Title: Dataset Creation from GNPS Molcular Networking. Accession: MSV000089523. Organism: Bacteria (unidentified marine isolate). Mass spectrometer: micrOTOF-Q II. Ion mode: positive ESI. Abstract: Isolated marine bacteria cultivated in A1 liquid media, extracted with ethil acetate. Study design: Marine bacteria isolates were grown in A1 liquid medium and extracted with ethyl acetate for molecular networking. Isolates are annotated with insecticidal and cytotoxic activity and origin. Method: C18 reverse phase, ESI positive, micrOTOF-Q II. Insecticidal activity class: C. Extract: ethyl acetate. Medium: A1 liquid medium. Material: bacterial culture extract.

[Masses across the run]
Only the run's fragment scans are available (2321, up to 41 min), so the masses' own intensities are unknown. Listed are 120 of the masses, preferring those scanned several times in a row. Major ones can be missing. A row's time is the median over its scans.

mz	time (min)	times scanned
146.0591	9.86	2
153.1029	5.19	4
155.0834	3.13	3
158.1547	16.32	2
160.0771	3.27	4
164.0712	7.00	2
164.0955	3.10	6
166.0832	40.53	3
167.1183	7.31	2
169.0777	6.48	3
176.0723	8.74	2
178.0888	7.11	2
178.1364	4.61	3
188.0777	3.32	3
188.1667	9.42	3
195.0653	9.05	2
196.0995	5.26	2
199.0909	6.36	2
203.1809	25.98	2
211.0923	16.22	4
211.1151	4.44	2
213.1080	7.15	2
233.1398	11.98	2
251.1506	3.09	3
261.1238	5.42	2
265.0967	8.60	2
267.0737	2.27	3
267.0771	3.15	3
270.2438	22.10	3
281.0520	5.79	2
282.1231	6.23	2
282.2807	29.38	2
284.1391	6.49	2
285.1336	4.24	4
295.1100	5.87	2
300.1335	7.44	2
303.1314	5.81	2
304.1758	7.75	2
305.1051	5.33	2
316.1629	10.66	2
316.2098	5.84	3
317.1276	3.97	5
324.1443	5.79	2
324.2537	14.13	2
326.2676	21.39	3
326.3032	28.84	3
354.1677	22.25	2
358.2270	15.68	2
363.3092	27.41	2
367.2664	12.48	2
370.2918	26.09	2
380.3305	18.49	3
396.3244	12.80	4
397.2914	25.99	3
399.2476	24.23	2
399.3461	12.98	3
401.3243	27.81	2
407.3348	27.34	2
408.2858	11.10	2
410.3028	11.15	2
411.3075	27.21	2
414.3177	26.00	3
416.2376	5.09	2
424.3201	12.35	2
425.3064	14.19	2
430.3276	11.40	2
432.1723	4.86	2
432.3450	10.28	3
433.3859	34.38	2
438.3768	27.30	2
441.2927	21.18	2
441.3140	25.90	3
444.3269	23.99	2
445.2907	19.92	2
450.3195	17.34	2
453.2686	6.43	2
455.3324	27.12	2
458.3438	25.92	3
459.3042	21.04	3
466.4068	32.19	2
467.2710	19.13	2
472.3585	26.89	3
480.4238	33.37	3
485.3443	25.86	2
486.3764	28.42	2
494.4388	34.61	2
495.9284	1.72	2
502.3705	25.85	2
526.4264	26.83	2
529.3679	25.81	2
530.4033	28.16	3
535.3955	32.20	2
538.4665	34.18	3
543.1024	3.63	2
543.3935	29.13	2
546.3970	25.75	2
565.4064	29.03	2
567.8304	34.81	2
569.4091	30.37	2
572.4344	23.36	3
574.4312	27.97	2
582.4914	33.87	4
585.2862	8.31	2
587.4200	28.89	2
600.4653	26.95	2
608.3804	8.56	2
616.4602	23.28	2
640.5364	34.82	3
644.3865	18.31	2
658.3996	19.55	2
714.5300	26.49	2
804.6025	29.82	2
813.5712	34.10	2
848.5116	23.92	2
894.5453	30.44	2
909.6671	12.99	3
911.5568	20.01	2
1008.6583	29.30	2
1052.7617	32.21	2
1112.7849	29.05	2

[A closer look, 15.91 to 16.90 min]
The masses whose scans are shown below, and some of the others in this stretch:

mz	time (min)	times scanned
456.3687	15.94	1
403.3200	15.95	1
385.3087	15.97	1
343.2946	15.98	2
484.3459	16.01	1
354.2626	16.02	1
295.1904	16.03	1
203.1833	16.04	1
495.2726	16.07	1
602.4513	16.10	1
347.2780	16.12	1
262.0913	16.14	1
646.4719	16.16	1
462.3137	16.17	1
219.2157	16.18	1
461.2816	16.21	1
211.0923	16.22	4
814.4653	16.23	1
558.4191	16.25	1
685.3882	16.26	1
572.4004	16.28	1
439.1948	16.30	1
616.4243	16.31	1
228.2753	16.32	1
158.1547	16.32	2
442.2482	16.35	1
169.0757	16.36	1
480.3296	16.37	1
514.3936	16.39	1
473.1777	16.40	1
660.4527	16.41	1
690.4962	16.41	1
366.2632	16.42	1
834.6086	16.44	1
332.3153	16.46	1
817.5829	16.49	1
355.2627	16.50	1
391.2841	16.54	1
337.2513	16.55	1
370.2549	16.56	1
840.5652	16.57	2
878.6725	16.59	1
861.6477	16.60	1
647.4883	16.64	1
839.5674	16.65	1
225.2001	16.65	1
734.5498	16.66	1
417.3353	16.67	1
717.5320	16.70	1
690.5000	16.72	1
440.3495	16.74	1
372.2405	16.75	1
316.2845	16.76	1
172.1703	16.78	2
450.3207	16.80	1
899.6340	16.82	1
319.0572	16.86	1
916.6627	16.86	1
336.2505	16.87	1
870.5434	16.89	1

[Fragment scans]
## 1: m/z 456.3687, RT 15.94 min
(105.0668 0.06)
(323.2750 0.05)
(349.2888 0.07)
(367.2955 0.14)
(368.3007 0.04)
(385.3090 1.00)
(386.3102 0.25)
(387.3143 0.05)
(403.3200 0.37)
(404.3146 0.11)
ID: Ion C26H50NO5+, likely [M+NH4]+ of C26H46O5; structure open. Estimated probability 0.97. Likely class: Steroids and steroid derivatives.
Peaks: 323.2750 = C24H35+; 367.2955 = C26H39O+; 385.3090 = C26H41O2+; 403.3200 = C26H43O3+ (2 H2O + NH3 lost); 404.3146 = C25H42NO3+
Ranked candidates for C26H46O5 [M+NH4]+: CC(O)C(O)CCC(C)C1CCC2C3C(O)CC4CC(O)CCC4(C)C3CC(O)C12C: 11%; CC(CCC(O)CCO)C1CCC2C3C(O)CC4CC(O)CCC4(C)C3CC(O)C12C: 6%; something else: 83%

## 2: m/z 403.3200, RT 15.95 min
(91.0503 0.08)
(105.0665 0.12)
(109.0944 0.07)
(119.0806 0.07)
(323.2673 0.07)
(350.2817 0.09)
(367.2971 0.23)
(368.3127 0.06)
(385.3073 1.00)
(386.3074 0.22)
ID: Comes out with scan 1, and the two masses fit one molecule, C26H46O5, as [M+NH4]+ there and [M+H-2H2O]+ here. The ion is then C26H43O3+.
Peaks: 367.2971 = C26H39O+ (2 H2O lost); 385.3073 = C26H41O2+ (H2O lost)

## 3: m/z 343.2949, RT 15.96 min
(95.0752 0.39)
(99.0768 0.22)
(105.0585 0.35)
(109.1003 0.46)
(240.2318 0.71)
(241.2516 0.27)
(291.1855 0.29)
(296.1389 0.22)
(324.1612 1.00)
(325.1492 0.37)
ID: Tentative composition C19H39N2O3+. A better scan would help confirm this. Some main peaks are unassigned, so the spectrum may be mixed.

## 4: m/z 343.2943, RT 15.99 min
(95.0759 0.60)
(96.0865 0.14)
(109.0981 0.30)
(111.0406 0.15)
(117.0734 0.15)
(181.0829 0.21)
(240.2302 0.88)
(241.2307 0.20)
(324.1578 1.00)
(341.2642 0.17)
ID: Tentative composition C19H39N2O3+. Some main peaks are unassigned, so the spectrum may be mixed.

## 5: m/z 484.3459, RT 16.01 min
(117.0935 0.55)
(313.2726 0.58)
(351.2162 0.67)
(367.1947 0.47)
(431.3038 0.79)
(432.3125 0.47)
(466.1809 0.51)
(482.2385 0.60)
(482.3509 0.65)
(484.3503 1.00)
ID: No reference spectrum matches. No formula scored well.

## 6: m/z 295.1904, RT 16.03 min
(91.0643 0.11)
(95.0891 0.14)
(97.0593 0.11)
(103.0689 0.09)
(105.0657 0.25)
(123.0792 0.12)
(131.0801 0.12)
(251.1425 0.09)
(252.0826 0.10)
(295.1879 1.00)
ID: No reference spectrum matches. No formula scored well.

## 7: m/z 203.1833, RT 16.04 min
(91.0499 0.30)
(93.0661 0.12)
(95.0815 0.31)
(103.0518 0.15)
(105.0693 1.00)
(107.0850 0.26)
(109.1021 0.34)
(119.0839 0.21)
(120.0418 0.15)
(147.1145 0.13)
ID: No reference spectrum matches. No formula scored well.

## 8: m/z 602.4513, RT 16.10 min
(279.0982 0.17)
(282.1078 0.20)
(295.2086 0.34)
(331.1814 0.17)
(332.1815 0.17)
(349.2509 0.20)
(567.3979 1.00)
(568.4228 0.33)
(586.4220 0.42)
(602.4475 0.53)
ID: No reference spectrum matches. No formula scored well.

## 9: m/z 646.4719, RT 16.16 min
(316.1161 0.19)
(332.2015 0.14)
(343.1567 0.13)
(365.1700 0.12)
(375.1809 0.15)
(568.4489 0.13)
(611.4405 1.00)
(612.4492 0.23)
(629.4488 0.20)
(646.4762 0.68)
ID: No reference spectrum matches. Candidate ion formulas, none certain: C37H64N3O6+, score 0.09.

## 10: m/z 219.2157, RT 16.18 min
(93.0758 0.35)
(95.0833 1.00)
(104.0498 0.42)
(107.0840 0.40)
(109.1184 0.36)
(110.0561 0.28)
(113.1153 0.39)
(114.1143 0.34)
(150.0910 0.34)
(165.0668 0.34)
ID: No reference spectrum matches. No formula scored well.

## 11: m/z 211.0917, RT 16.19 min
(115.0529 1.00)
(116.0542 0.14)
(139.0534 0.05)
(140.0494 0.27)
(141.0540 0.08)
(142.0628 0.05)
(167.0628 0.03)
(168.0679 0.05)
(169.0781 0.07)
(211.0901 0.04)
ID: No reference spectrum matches. Candidate ion formulas, none certain: C10H15N2OS+, score 0.13.

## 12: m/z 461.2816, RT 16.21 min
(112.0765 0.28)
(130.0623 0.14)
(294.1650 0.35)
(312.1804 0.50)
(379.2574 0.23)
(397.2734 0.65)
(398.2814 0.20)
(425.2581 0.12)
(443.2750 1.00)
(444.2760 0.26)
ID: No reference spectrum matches. Candidate ion formulas, none certain: C26H41N2O3S+, score 0.17. Neutral losses: 2 H2O to 425.2581.

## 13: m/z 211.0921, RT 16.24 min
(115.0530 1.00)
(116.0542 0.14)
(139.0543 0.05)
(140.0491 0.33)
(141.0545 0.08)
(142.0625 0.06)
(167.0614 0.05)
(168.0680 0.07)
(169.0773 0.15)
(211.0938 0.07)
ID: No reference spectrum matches. Candidate ion formulas, none certain: C10H15N2OS+, score 0.37.

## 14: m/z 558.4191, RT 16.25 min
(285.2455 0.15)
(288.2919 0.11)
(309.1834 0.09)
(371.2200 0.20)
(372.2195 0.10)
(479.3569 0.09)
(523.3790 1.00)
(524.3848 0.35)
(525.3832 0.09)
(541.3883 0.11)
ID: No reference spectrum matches. No formula scored well. Neutral losses: NH3 to 541.3883, H2O + NH3 to 523.3790.

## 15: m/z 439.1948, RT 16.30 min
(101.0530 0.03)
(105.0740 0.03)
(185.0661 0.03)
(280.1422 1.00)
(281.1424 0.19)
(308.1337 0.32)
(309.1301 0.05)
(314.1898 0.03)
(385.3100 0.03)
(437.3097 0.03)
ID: Ion C23H27N4O5+, likely [M+H]+ of C23H26N4O5; structure open. Estimated probability 0.89. Likely class: Carboxylic acids and derivatives.
Peaks: 280.1422 = C17H18N3O+ (C6H9NO4 lost)

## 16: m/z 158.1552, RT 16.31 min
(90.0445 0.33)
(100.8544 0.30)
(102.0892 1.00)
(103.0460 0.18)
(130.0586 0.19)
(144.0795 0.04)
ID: Ion formula C9H20NO+; adduct and structure open. A better scan would help confirm this. Some main peaks are unassigned, so the spectrum may be mixed.

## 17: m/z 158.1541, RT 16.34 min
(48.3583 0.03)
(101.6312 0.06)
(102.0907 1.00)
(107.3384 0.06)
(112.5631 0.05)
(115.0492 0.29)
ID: Ion C9H20NO+, likely [M+H]+ of C9H19NO; structure open. A better scan would help confirm this. Estimated probability 0.92.
Peaks: 102.0907 = C5H12NO+ (C4H8 lost)
Ranked candidates for C9H19NO [M+H]+: N-(2-methylpropyl)pentanamide, CCCCC(=O)NCC(C)C: 5%; N,N-dibutylformamide, CCCCN(C=O)CCCC: 3%; 3-methyl-N-(2-methylpropyl)butanamide, CC(C)CNC(=O)CC(C)C: 3%; something else: 89%

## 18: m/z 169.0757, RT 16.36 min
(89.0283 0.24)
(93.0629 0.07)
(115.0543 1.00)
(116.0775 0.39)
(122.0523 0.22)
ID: Tentative composition C11H9N2+. Estimated probability 0.62.
Peaks: 115.0543 = C9H7+ (C2H2N2 lost)
Ranked candidates for C11H8N2 [M+H]+: Norharman, c1ccc2c(c1)[nH]c1cnccc12: 37%; something else: 63%

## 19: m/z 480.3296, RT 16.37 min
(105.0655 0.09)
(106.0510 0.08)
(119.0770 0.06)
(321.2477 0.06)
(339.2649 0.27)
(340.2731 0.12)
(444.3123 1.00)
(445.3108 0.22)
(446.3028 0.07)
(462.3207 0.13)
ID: [M+H]+ of C27H45NO6; probably Ser-DCA, CC(CCC(=O)NC(CO)C(=O)O)C1CCC2C3CCC4CC(O)CCC4(C)C3CC(O)C12C or a near isomer. Estimated probability 0.73. Likely class: Steroids and steroid derivatives. A better scan would help confirm this.
Peaks: 106.0510 = C3H8NO3+; 339.2649 = C24H35O+; 444.3123 = C27H42NO4+ (2 H2O lost); 462.3207 = C27H44NO5+ (H2O lost)
Ranked candidates for C27H45NO6 [M+H]+: Ser-DCA, CC(CCC(=O)NC(CO)C(=O)O)C1CCC2C3CCC4CC(O)CCC4(C)C3CC(O)C12C: 15%; something else: 85%

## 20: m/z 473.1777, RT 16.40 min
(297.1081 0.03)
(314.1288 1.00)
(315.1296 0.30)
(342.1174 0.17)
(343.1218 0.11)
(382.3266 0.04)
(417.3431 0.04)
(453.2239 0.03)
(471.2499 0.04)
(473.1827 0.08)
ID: Ion C26H25N4O5+, likely [M+H]+ of C26H24N4O5; structure open. Estimated probability 0.92. Likely class: Carboxylic acids and derivatives.
Peaks: 314.1288 = C20H16N3O+ (C6H9NO4 lost); 343.1218 = C25H15N2+; 473.1827 = C26H25N4O5+ precursor

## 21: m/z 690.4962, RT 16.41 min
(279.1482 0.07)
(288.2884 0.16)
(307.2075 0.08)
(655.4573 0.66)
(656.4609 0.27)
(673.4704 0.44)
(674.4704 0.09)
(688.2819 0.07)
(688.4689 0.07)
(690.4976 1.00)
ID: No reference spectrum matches. Candidate ion formulas, none certain: C40H68NO8+, score 0.41. Neutral losses: NH3 to 673.4704, H2O + NH3 to 655.4573.

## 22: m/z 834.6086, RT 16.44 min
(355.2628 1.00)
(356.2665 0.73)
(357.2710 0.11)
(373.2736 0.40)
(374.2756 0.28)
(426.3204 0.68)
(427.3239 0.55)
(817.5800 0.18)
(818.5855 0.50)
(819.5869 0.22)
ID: Ion formula C48H84NO10+; adduct and structure open. Estimated probability 0.97. Likely class: Steroids and steroid derivatives.
Peaks: 355.2628 = C24H35O2+; 373.2736 = C24H37O3+; 426.3204 = C24H44NO5+; 817.5800 = C48H81O10+ (NH3 lost)

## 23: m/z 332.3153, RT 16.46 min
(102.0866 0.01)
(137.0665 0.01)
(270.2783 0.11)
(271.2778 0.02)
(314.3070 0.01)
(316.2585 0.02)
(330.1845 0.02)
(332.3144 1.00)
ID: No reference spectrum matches. Candidate ion formulas, none certain: C19H42NO3+, score 0.68. Top candidate: [M+H]+ of C19H41NO3. Under C19H42NO3+: assigned product ions: 314.3070 C19H40NO2+, 270.2783 C17H36NO+.

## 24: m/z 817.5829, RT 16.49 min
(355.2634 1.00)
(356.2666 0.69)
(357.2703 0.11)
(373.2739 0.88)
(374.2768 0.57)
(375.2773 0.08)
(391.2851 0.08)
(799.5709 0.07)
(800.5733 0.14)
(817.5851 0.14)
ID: Ion formula C48H81O10+; adduct and structure open. Estimated probability 1.00. Likely class: Steroids and steroid derivatives.
Peaks: 355.2634 = C24H35O2+; 373.2739 = C24H37O3+; 391.2851 = C24H39O4+; 799.5709 = C48H79O9+ (H2O lost); 817.5851 = C48H81O10+ precursor

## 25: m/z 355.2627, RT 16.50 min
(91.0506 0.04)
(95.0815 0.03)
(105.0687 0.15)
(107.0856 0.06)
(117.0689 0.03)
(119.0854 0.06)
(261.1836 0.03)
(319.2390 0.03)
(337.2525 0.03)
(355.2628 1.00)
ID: Tentative composition C24H35O2+. Estimated probability 0.61.
Peaks: 105.0687 = C8H9+; 107.0856 = C8H11+; 117.0689 = C9H9+; 119.0854 = C9H11+; 261.1836 = C17H25O2+ (C7H10 lost); 319.2390 = C24H31+ (2 H2O lost); 337.2525 = C24H33O+ (H2O lost); 355.2628 = C24H35O2+ precursor

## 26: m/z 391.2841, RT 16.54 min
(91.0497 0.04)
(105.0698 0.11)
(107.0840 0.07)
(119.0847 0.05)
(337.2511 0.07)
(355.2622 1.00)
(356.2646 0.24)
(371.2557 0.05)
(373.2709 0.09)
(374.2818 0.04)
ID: [M+H-H2O]+ of C24H40O5; probably cholic acid, CC(CCC(=O)O)C1CCC2C3C(O)CC4CC(O)CCC4(C)C3CC(O)C12C or a near isomer. Estimated probability 0.75. Likely class: Steroids and steroid derivatives.
Peaks: 105.0698 = C8H9+; 107.0840 = C8H11+; 119.0847 = C9H11+; 337.2511 = C24H33O+ (3 H2O lost); 355.2622 = C24H35O2+ (2 H2O lost); 373.2709 = C24H37O3+ (H2O lost)

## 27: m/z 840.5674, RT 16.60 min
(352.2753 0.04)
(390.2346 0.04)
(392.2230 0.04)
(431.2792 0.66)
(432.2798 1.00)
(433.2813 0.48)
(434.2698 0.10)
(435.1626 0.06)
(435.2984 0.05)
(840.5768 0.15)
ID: Ion formula C48H80NaO10+; adduct and structure open. What was isolated is the M+1 isotope of that ion. Estimated probability 0.91.

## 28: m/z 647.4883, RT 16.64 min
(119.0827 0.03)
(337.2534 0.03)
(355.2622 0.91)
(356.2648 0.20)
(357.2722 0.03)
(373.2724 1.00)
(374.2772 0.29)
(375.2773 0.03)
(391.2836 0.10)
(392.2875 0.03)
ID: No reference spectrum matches. Candidate ion formulas, none certain: C37H68NaO7+, score 0.09.

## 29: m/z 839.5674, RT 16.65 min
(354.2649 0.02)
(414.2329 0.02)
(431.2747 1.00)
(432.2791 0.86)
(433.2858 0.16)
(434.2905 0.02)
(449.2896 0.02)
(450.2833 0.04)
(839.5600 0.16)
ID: Ion formula C48H80NaO10+; adduct and structure open. Estimated probability 0.99.

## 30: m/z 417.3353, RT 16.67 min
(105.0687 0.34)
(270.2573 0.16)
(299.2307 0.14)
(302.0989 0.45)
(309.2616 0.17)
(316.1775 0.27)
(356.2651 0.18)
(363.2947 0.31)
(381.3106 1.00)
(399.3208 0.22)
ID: Tentative composition C27H45O3+.

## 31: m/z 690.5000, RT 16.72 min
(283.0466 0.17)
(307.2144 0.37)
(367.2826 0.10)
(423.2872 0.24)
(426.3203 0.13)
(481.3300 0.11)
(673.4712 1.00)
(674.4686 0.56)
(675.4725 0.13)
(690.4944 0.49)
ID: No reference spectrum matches. Candidate ion formulas, none certain: C39H68N3O7+, score 0.16. Neutral losses: NH3 to 673.4712.

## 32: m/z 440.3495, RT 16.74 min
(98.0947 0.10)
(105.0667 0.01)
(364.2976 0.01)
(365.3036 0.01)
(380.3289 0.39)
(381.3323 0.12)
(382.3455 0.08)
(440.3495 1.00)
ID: Ion C29H46NO2+, likely [M+H]+ of C29H45NO2; structure open. Estimated probability 0.97.
Peaks: 98.0947 = C6H12N+; 380.3289 = C27H42N+ (C2H4O2 lost); 382.3455 = C27H44N+ (C2H2O2 lost); 440.3495 = C29H46NO2+ precursor
Ranked candidates for C29H45NO2 [M+H]+: CC(=O)OC1CCC2(C)C(=CCC3C2CCC2(C)C3CC3C2C(C)C2CCC(C)CN23)C1: 10%; CC(=O)OC1CC2C3CC=C4CC=CCC4(C)C3CCC2(C)C1C(C)C1CCC(C)CN1 (in silico): 3%; something else: 87%

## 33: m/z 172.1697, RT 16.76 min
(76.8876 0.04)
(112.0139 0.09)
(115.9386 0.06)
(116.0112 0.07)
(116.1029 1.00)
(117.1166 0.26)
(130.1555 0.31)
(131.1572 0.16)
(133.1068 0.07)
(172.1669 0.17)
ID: Ion formula C10H22NO+; adduct and structure open. A better scan would help confirm this. Some main peaks are unassigned, so the spectrum may be mixed.

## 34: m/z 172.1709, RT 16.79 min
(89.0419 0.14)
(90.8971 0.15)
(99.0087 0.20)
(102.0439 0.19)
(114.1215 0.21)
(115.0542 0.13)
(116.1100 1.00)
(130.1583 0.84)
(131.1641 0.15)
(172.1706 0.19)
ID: Ion formula C10H22NO+; adduct and structure open. A better scan would help confirm this. Some main peaks are unassigned, so the spectrum may be mixed.

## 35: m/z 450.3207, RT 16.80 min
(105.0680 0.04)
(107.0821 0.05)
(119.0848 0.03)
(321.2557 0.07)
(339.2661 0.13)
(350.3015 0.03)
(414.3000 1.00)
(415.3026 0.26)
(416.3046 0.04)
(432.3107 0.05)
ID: Ion formula C26H44NO5+; adduct and structure open. Estimated probability 1.00. Likely class: Steroids and steroid derivatives.
Peaks: 105.0680 = C8H9+; 321.2557 = C24H33+; 339.2661 = C24H35O+; 414.3000 = C26H40NO3+ (2 H2O lost); 432.3107 = C26H42NO4+ (H2O lost)

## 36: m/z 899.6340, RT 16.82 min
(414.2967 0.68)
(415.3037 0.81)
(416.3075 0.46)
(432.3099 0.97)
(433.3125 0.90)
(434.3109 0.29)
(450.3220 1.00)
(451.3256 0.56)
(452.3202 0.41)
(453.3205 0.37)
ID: Ion formula C52H87N2O10+; adduct and structure open. Estimated probability 1.00. Likely class: Steroids and steroid derivatives.
Peaks: 414.2967 = C26H40NO3+; 415.3037 = C23H43O6+; 432.3099 = C26H42NO4+; 434.3109 = C22H44NO7+; 450.3220 = C26H44NO5+; 452.3202 = C22H46NO8+

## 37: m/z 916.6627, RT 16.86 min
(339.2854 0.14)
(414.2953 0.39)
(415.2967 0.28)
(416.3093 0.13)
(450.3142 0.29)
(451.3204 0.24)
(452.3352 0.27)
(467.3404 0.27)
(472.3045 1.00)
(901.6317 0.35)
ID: Ion formula C52H90N3O10+; adduct and structure open. This ion alone may not settle the call. Estimated probability 0.97.
Peaks: 339.2854 = C21H39O3+

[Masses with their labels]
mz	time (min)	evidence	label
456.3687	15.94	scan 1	probably C26H46O5 [M+NH4]+
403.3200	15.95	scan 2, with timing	probably [M+H-2H2O]+ of the molecule that gives 456.3687 (C26H46O5)
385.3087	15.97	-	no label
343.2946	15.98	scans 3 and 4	tentatively C19H39N2O3+ (the spectrum may be mixed)
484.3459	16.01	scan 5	no label
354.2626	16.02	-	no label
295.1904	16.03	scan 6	no label
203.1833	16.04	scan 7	no label
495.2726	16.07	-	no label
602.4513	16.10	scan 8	no label
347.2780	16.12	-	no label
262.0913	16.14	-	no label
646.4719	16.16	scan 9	no label
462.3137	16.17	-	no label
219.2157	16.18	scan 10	no label
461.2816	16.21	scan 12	no label
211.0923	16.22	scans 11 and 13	no label
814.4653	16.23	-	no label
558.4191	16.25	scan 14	no label
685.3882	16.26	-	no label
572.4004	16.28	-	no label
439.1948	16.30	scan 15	probably C23H26N4O5 [M+H]+
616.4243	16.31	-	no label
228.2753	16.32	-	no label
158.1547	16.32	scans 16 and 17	probably C9H19NO [M+H]+
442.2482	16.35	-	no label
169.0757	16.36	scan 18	tentatively C11H9N2+
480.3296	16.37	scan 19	likely Ser-DCA or an isomer, C27H45NO6 [M+H]+
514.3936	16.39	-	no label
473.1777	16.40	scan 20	probably C26H24N4O5 [M+H]+
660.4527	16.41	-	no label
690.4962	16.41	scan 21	no label
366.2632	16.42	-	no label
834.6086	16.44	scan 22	C48H84NO10+
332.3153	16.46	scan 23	no label
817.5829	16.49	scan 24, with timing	probably [2M+H]+ of the molecule that gives 391.2841 (likely cholic acid or an isomer)
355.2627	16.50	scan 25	tentatively C24H35O2+
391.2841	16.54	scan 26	likely cholic acid or an isomer, C24H40O5 [M+H-H2O]+
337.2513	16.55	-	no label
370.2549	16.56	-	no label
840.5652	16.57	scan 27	perhaps an isotope peak of C48H80NaO10+
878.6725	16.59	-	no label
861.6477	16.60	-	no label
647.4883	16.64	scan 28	no label
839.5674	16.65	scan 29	C48H80NaO10+
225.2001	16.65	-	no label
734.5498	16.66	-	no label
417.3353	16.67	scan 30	tentatively C27H45O3+
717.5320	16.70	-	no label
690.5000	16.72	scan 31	no label
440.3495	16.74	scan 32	probably C29H45NO2 [M+H]+
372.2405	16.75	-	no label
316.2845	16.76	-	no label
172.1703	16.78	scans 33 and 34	probably C10H22NO+ (the spectrum may be mixed)
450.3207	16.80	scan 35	C26H44NO5+
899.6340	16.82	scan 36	C52H87N2O10+
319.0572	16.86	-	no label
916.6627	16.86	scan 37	probably C52H90N3O10+
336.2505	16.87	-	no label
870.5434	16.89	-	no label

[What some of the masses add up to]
- At 15.94 min, 2 masses probably come from one molecule, C26H46O5: 456.3687 [M+NH4]+ and 403.3200 [M+H-2H2O]+.
- At 16.54 min, 2 masses probably come from one molecule, likely cholic acid or an isomer (C24H40O5): 391.2841 [M+H-H2O]+ and 817.5829 [2M+H]+.